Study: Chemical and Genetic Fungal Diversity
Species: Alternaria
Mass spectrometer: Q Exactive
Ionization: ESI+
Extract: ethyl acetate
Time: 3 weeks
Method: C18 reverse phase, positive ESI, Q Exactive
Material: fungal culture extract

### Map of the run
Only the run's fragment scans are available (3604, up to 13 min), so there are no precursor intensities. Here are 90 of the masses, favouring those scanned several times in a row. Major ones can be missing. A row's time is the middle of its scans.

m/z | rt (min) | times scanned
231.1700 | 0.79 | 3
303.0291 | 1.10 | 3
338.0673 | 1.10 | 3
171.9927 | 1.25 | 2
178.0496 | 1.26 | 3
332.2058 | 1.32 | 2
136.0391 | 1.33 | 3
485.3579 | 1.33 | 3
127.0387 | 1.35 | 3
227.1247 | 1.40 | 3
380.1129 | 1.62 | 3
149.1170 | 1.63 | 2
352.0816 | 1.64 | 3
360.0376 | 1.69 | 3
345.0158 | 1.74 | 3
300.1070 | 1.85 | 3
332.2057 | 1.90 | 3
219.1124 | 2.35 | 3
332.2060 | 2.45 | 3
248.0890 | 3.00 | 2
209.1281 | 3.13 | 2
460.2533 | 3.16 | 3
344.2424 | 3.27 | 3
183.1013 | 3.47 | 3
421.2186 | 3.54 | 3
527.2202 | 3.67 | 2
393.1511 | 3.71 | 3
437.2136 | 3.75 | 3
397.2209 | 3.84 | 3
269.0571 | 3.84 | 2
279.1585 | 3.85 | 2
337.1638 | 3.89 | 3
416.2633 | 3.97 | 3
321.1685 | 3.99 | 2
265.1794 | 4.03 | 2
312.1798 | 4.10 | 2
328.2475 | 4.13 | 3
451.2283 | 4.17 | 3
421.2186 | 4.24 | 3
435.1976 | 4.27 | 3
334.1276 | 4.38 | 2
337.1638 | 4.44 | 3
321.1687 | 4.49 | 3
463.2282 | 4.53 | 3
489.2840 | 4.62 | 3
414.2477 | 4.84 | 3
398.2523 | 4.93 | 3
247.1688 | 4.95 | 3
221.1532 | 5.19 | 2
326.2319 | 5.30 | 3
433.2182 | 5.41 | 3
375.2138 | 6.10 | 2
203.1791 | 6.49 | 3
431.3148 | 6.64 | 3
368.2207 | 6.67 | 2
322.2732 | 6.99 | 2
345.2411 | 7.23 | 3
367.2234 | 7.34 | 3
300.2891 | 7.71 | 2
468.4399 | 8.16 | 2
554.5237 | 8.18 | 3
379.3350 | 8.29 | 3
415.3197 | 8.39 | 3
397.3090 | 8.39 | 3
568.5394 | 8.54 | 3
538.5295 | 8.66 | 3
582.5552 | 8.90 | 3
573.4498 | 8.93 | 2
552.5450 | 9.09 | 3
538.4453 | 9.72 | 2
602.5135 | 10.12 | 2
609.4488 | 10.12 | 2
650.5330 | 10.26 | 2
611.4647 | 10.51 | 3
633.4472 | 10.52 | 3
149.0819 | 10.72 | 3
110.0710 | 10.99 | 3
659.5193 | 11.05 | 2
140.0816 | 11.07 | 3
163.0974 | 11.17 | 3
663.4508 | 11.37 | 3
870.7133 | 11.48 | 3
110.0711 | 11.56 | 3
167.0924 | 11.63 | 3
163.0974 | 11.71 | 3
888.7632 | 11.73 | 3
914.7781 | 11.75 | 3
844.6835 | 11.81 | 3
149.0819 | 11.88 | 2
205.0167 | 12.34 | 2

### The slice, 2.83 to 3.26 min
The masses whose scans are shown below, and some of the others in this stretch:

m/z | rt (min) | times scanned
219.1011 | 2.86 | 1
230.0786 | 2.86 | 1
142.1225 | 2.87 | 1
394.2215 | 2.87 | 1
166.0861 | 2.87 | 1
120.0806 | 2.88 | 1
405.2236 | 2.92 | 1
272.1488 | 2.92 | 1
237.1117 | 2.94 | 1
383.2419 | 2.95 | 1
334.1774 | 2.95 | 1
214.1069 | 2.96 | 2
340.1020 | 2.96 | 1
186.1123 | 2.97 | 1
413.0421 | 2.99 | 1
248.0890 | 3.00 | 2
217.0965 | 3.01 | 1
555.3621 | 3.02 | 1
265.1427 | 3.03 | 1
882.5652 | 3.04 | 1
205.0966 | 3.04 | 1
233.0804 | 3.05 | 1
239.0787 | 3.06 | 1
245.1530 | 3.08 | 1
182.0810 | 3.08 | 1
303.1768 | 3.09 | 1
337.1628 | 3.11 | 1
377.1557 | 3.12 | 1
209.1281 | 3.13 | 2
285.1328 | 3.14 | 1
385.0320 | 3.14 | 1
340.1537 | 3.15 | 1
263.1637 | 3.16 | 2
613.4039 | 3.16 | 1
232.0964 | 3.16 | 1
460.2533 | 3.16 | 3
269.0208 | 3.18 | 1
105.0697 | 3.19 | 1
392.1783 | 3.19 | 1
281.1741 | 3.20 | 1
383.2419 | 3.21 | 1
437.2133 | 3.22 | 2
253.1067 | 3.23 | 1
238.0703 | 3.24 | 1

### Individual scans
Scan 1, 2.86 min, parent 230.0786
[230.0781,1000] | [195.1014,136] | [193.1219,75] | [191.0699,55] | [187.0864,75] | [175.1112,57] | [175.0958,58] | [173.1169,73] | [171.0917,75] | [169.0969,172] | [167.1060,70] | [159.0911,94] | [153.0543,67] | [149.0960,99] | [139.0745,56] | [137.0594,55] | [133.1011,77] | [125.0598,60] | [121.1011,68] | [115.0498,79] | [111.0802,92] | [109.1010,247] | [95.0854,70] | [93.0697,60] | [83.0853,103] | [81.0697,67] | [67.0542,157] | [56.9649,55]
The ion is C11H13NNaO3+. This ion alone may not settle the call. Confidence 0.92.
Assigned peaks: 67.0542 = C5H7+; 81.0697 = C6H9+; 83.0853 = C6H11+; 93.0697 = C7H9+; 95.0854 = C7H11+; 109.1010 = C8H13+; 111.0802 = C7H11O+; 125.0598 = C7H9O2+; 137.0594 = C8H9O2+ (loss of C3H4NNaO); 139.0745 = C8H11O2+ (loss of C3H2NNaO); 149.0960 = C10H13O+ (loss of CNNaO2); 153.0543 = C8H9O3+ (loss of C3H4NNa); 191.0699 = C11H11O3+ (loss of H2NNa); 230.0781 = C11H13NNaO3+ (precursor)

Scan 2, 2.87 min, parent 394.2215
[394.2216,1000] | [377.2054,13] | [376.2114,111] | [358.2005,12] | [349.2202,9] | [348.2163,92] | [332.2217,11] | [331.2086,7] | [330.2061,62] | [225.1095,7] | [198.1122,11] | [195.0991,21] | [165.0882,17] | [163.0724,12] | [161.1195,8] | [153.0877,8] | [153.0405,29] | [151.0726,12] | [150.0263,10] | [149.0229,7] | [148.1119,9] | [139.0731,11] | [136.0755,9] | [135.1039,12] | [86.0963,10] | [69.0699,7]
The ion is C21H32NO6+. Confidence 0.96.
Assigned peaks: 69.0699 = C5H9+; 86.0963 = C5H12N+; 135.1039 = C9H13N+•; 136.0755 = C8H10NO+; 148.1119 = C10H14N+; 149.0229 = C8H5O3+; 198.1122 = C10H16NO3+; 330.2061 = C20H28NO3+ (loss of CH2O2 + H2O); 332.2217 = C20H30NO3+ (loss of CH2O3); 348.2163 = C20H30NO4+ (loss of CH2O2); 358.2005 = C21H28NO4+ (loss of 2 H2O); 376.2114 = C21H30NO5+ (loss of H2O); 394.2216 = C21H32NO6+ (precursor)

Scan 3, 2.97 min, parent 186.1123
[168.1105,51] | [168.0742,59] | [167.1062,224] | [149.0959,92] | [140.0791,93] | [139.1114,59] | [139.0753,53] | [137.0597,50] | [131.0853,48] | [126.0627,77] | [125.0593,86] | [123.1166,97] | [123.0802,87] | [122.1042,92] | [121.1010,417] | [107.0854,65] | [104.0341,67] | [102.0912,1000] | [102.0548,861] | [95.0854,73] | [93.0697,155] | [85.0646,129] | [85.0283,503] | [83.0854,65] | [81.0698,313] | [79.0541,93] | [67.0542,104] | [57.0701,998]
C9H16NO3+; most likely C9H15NO3 as [M+H]+. No structure assigned. Confidence 0.83.
Structure candidates for C9H15NO3 [M+H]+, most likely first: CC(=O)CC(=O)NC(=O)CC(C)C (in silico), p=7%; 2-methyl-N-(3-oxobutanoyl)butanamide, CCC(C)C(=O)NC(=O)CC(C)=O, p=6%; N-(3-oxobutanoyl)pentanamide, CCCCC(=O)NC(=O)CC(C)=O, p=4%; other, p=83%
Assigned peaks: 57.0701 = C4H9+; 67.0542 = C5H7+; 79.0541 = C6H7+; 81.0698 = C6H9+; 83.0854 = C6H11+; 85.0283 = C4H5O2+; 85.0646 = C5H9O+; 93.0697 = C7H9+ (loss of C2H7NO3); 95.0854 = C7H11+ (loss of C2H5NO3); 102.0548 = C4H8NO2+ (loss of C5H8O); 102.0912 = C5H12NO+ (loss of C4H4O2); 104.0341 = C3H6NO3+ (loss of C6H10); 107.0854 = C8H11+ (loss of CH5NO3); 123.0802 = C8H11O+ (loss of CH5NO2); 125.0593 = C7H9O2+ (loss of C2H7NO); 137.0597 = C8H9O2+; 139.0753 = C8H11O2+ (loss of CH5NO)

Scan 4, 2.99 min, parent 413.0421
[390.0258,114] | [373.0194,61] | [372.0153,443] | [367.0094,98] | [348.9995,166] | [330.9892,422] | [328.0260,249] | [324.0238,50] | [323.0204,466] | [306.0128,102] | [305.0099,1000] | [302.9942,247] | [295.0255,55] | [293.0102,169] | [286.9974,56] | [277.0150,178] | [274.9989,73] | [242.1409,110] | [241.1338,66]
Probably not a sample metabolite as such: iron adduct ion, FeC18H17N2O6+. Confidence 0.66.

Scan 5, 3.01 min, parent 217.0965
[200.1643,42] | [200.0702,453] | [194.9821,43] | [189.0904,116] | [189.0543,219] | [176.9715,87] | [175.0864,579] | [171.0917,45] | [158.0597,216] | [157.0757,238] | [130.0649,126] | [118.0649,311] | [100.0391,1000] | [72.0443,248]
Tentatively N-Acetyl-beta-oxotryptamine, CC(=O)NCC(=O)c1c[nH]c2ccccc12 (C12H12N2O2, [M+H]+). Confidence 0.69.
Structure candidates for C12H12N2O2 [M+H]+, most likely first: N-Acetyl-beta-oxotryptamine, CC(=O)NCC(=O)c1c[nH]c2ccccc12, p=69%; N-[(1S)-1-(1H-indol-3-yl)-2-oxoethyl]acetamide, CC(=O)NC(C=O)c1c[nH]c2ccccc12, p=4%; other, p=27%
Assigned peaks: 72.0443 = C3H6NO+; 100.0391 = C4H6NO2+; 118.0649 = C8H8N+ (loss of C4H5NO2); 130.0649 = C9H8N+ (loss of C3H5NO2); 157.0757 = C10H9N2+ (loss of C2H4O2); 158.0597 = C10H8NO+ (loss of C2H5NO); 171.0917 = C11H11N2+ (loss of CH2O2); 175.0864 = C10H11N2O+ (loss of C2H2O); 200.0702 = C12H10NO2+ (loss of NH3)

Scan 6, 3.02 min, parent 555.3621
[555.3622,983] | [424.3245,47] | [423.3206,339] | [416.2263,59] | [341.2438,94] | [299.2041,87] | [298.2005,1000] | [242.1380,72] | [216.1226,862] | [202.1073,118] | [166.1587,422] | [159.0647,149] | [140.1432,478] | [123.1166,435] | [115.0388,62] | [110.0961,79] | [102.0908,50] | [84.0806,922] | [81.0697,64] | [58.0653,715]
C29H51N2O8+; most likely C29H50N2O8 as [M+H]+. No structure assigned. Confidence 0.90.
Assigned peaks: 58.0653 = C3H8N+; 81.0697 = C6H9+; 84.0806 = C5H10N+; 102.0908 = C5H12NO+; 110.0961 = C7H12N+; 115.0388 = C5H7O3+; 123.1166 = C9H15+; 140.1432 = C9H18N+; 159.0647 = C7H11O4+; 166.1587 = C11H20N+; 202.1073 = C9H16NO4+; 216.1226 = C10H18NO4+; 242.1380 = C12H20NO4+; 298.2005 = C16H28NO4+; 341.2438 = C18H33N2O4+; 416.2263 = C20H34NO8+; 423.3206 = C24H43N2O4+; 555.3622 = C29H51N2O8+ (precursor)

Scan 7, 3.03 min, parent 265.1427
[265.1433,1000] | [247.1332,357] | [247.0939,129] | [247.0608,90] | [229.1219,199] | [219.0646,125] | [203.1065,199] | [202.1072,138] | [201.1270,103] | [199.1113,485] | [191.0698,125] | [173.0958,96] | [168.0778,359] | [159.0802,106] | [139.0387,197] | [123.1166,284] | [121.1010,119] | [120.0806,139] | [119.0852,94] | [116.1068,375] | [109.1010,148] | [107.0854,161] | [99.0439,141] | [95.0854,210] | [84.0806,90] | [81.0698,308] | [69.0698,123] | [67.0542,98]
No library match. Formula: undetermined. Neutral losses: H2O to 247.1332, 2 H2O to 229.1219, CH2O2 + H2O to 201.1270, C6H10O4 to 119.0852. By mass alone: 139.0387 C7H7O3+, 123.1166 C9H15+, 120.0806 C8H10N+, 119.0852 C9H11+, 116.1068 C6H14NO+, 109.1010 C8H13+, 107.0854 C8H11+, 99.0439 C5H7O2+, 95.0854 C7H11+, 84.0806 C5H10N+, 81.0698 C6H9+, 69.0698 C5H9+, 67.0542 C5H7+.

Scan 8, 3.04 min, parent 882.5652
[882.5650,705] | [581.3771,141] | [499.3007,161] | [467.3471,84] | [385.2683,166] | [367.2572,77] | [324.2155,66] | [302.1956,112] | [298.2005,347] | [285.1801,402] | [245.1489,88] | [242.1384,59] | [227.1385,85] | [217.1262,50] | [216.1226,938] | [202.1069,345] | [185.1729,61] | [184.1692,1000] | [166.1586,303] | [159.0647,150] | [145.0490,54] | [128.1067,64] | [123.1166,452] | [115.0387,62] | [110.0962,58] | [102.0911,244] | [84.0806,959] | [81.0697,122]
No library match. Formula: undetermined. By mass alone: 166.1586 C11H20N+, 159.0647 C7H11O4+, 145.0490 C6H9O4+, 128.1067 C7H14NO+, 123.1166 C9H15+, 115.0387 C5H7O3+, 110.0962 C7H12N+, 102.0911 C5H12NO+, 84.0806 C5H10N+, 81.0697 C6H9+.

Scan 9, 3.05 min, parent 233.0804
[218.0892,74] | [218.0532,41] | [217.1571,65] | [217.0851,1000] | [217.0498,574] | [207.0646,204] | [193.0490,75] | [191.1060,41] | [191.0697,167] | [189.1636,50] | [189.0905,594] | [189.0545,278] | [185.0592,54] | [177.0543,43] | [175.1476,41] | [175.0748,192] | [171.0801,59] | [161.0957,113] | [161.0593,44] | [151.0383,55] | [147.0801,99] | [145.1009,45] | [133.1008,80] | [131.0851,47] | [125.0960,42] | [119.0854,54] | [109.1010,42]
Tentative composition C13H13O4+. Confidence 0.63.
Assigned peaks: 119.0854 = C9H11+; 131.0851 = C10H11+; 145.1009 = C11H13+ (loss of C2O4); 147.0801 = C10H11O+ (loss of C3H2O3); 151.0383 = C8H7O3+ (loss of C5H6O); 161.0593 = C10H9O2+ (loss of C3H4O2); 161.0957 = C11H13O+ (loss of C2O3); 171.0801 = C12H11O+ (loss of CH2O3); 175.0748 = C11H11O2+ (loss of C2H2O2); 177.0543 = C10H9O3+ (loss of C3H4O); 185.0592 = C12H9O2+ (loss of CH4O2); 189.0545 = C11H9O3+ (loss of C2H4O); 189.0905 = C12H13O2+ (loss of CO2); 191.0697 = C11H11O3+ (loss of C2H2O); 193.0490 = C10H9O4+ (loss of C3H4); 207.0646 = C11H11O4+ (loss of C2H2); 217.0498 = C12H9O4+ (loss of CH4)

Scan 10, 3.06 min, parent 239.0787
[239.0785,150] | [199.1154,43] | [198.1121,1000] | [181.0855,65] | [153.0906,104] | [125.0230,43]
Comes out with scan 5, and the two masses fit one molecule, C12H12N2O2, as [M+H]+ there and [M+Na]+ here. So this ion is probably C12H12N2NaO2+.

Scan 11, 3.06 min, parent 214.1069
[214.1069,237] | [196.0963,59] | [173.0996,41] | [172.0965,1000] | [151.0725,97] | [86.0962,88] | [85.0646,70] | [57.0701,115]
The ion is C10H16NO4+. Confidence 1.00.
Assigned peaks: 57.0701 = C4H9+; 85.0646 = C5H9O+; 86.0962 = C5H12N+; 172.0965 = C8H14NO3+ (loss of C2H2O); 196.0963 = C10H14NO3+ (loss of H2O); 214.1069 = C10H16NO4+ (precursor)

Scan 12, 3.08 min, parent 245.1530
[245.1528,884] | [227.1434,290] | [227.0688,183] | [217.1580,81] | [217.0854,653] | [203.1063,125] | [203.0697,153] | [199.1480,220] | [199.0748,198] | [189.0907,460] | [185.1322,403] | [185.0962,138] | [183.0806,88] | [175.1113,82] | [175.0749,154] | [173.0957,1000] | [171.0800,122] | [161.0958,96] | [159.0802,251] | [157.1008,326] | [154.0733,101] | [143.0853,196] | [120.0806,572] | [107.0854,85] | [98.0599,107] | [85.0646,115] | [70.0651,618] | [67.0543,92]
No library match. Formula: undetermined. Neutral losses: H2O to 227.1434, CH2O2 to 199.1480, C4H8 to 189.0907, C2H4O2 to 185.1322. By mass alone: 157.1008 C12H13+, 143.0853 C11H11+, 107.0854 C8H11+, 85.0646 C5H9O+, 70.0651 C4H8N+, 67.0543 C5H7+.

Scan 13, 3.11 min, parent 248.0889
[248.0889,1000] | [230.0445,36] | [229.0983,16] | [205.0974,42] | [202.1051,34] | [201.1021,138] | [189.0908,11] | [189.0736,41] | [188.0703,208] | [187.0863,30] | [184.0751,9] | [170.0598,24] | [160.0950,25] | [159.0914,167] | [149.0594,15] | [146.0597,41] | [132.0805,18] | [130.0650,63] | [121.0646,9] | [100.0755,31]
Tentative composition C11H15NNaO4+. A better scan would help confirm this.

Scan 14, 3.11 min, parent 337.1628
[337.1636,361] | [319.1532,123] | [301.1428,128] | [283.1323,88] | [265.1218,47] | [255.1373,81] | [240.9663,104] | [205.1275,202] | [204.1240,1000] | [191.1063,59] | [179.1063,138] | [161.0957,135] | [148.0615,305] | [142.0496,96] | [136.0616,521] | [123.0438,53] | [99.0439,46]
Tentative composition C18H25O6+. A better scan would help confirm this. Much of the strong signal is not assigned to this ion.

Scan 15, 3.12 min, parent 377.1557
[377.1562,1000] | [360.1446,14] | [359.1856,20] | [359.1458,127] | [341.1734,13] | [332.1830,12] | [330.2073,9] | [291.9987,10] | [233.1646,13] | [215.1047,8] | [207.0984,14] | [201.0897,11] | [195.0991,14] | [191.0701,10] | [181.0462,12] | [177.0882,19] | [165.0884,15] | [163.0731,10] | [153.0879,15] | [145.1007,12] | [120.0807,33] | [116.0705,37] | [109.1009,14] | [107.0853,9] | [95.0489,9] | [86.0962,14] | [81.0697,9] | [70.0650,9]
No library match. Formula: undetermined. Neutral losses: H2O to 359.1458. By mass alone: 145.1007 C11H13+, 120.0807 C8H10N+, 116.0705 C5H10NO2+, 109.1009 C8H13+, 107.0853 C8H11+, 95.0489 C6H7O+, 86.0962 C5H12N+, 81.0697 C6H9+, 70.0650 C4H8N+.

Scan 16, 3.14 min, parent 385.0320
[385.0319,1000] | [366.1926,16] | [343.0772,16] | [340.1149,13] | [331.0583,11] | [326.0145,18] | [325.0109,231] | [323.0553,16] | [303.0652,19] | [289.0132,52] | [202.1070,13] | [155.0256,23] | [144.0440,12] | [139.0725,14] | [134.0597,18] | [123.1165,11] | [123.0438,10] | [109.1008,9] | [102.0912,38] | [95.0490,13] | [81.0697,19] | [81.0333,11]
Tentative composition C14H16Cl2N2NaO5+. This ion alone may not settle the call. Confidence 0.71.
Assigned peaks: 81.0333 = C5H5O+; 81.0697 = C6H9+; 95.0490 = C6H7O+; 102.0912 = C5H12NO+; 109.1008 = C8H13+; 123.0438 = C7H7O2+; 123.1165 = C9H15+; 134.0597 = C8H8NO+; 139.0725 = C6H12NaO2+; 144.0440 = C9H6NO+; 155.0256 = C8H8ClO+; 202.1070 = C9H16NO4+; 289.0132 = C11H11Cl2N2O3+ (loss of C3H5NaO2); 325.0109 = C12H12Cl2N2NaO3+ (loss of C2H4O2); 385.0319 = C14H16Cl2N2NaO5+ (precursor)

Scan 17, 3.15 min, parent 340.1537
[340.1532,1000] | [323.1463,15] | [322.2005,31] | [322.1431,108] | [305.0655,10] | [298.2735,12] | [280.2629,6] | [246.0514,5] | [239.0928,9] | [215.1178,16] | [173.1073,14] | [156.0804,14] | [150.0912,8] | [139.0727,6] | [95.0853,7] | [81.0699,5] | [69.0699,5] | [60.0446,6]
Tentative composition C20H22NO4+. Confidence 0.86.
Assigned peaks: 60.0446 = C2H6NO+; 69.0699 = C5H9+; 81.0699 = C6H9+; 95.0853 = C7H11+; 150.0912 = C9H12NO+; 156.0804 = C11H10N+; 322.1431 = C20H20NO3+ (loss of H2O); 340.1532 = C20H22NO4+ (precursor)

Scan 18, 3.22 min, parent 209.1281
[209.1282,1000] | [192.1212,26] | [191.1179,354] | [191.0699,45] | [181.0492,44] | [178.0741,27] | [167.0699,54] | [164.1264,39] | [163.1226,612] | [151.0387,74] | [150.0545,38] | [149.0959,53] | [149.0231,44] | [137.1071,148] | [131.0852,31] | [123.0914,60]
The ion is C11H17N2O2+. Confidence 0.98.
Assigned peaks: 123.0914 = C7H11N2+ (loss of C4H6O2); 131.0852 = C10H11+ (loss of CH6N2O2); 137.1071 = C8H13N2+ (loss of C3H4O2); 149.0959 = C10H13O+ (loss of CH4N2O); 150.0545 = C8H8NO2+ (loss of C3H9N); 163.1226 = C10H15N2+ (loss of CH2O2); 191.1179 = C11H15N2O+ (loss of H2O); 209.1282 = C11H17N2O2+ (precursor)

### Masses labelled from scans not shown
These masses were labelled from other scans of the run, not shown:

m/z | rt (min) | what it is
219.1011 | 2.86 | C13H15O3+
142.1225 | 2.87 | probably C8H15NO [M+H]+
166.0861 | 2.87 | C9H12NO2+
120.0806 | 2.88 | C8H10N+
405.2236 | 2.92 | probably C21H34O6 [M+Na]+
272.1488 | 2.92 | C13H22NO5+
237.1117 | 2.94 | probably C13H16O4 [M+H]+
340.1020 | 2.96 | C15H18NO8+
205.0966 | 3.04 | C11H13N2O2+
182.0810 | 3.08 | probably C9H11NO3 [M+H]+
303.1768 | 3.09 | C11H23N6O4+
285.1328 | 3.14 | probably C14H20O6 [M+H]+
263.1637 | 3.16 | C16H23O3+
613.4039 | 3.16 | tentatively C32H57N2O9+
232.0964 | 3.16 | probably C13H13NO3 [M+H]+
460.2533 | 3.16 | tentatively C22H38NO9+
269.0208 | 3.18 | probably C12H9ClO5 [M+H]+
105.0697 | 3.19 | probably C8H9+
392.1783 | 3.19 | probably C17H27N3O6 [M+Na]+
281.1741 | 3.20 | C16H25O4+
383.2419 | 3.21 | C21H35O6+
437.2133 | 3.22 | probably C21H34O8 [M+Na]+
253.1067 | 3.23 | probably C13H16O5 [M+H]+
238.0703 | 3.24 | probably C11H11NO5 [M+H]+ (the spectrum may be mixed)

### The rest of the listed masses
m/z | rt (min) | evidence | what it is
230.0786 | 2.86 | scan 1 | probably C11H13NNaO3+
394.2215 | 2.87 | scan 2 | C21H32NO6+
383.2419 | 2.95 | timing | probably [M+H]+ of the molecule that gives 405.2236 (C21H34O6)
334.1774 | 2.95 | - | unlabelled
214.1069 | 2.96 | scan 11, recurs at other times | C10H16NO4+ (perhaps background, or a peak's tail)
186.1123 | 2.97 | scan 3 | probably C9H15NO3 [M+H]+
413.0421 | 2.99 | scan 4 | probably an iron adduct ion
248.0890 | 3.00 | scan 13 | tentatively C11H15NNaO4+
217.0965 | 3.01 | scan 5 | tentatively N-Acetyl-beta-oxotryptamine, C12H12N2O2 [M+H]+
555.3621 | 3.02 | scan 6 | probably C29H50N2O8 [M+H]+
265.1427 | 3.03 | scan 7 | unlabelled
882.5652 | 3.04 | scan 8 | unlabelled
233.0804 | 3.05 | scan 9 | tentatively C13H13O4+
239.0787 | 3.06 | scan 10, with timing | probably [M+Na]+ of the molecule that gives 217.0965 (tentatively N-Acetyl-beta-oxotryptamine)
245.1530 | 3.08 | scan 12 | unlabelled
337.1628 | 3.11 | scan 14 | tentatively C18H25O6+ (the spectrum may be mixed)
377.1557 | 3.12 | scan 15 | unlabelled
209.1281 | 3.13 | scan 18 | C11H17N2O2+
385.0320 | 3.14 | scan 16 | tentatively C14H16Cl2N2NaO5+
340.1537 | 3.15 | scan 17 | tentatively C20H22NO4+

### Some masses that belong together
- At 2.92 min, 2 masses probably come from one molecule, C21H34O6: 405.2236 [M+Na]+ and 383.2419 [M+H]+.
- At 3.01 min, 2 masses probably come from one molecule, tentatively N-Acetyl-beta-oxotryptamine (C12H12N2O2): 217.0965 [M+H]+ and 239.0787 [M+Na]+.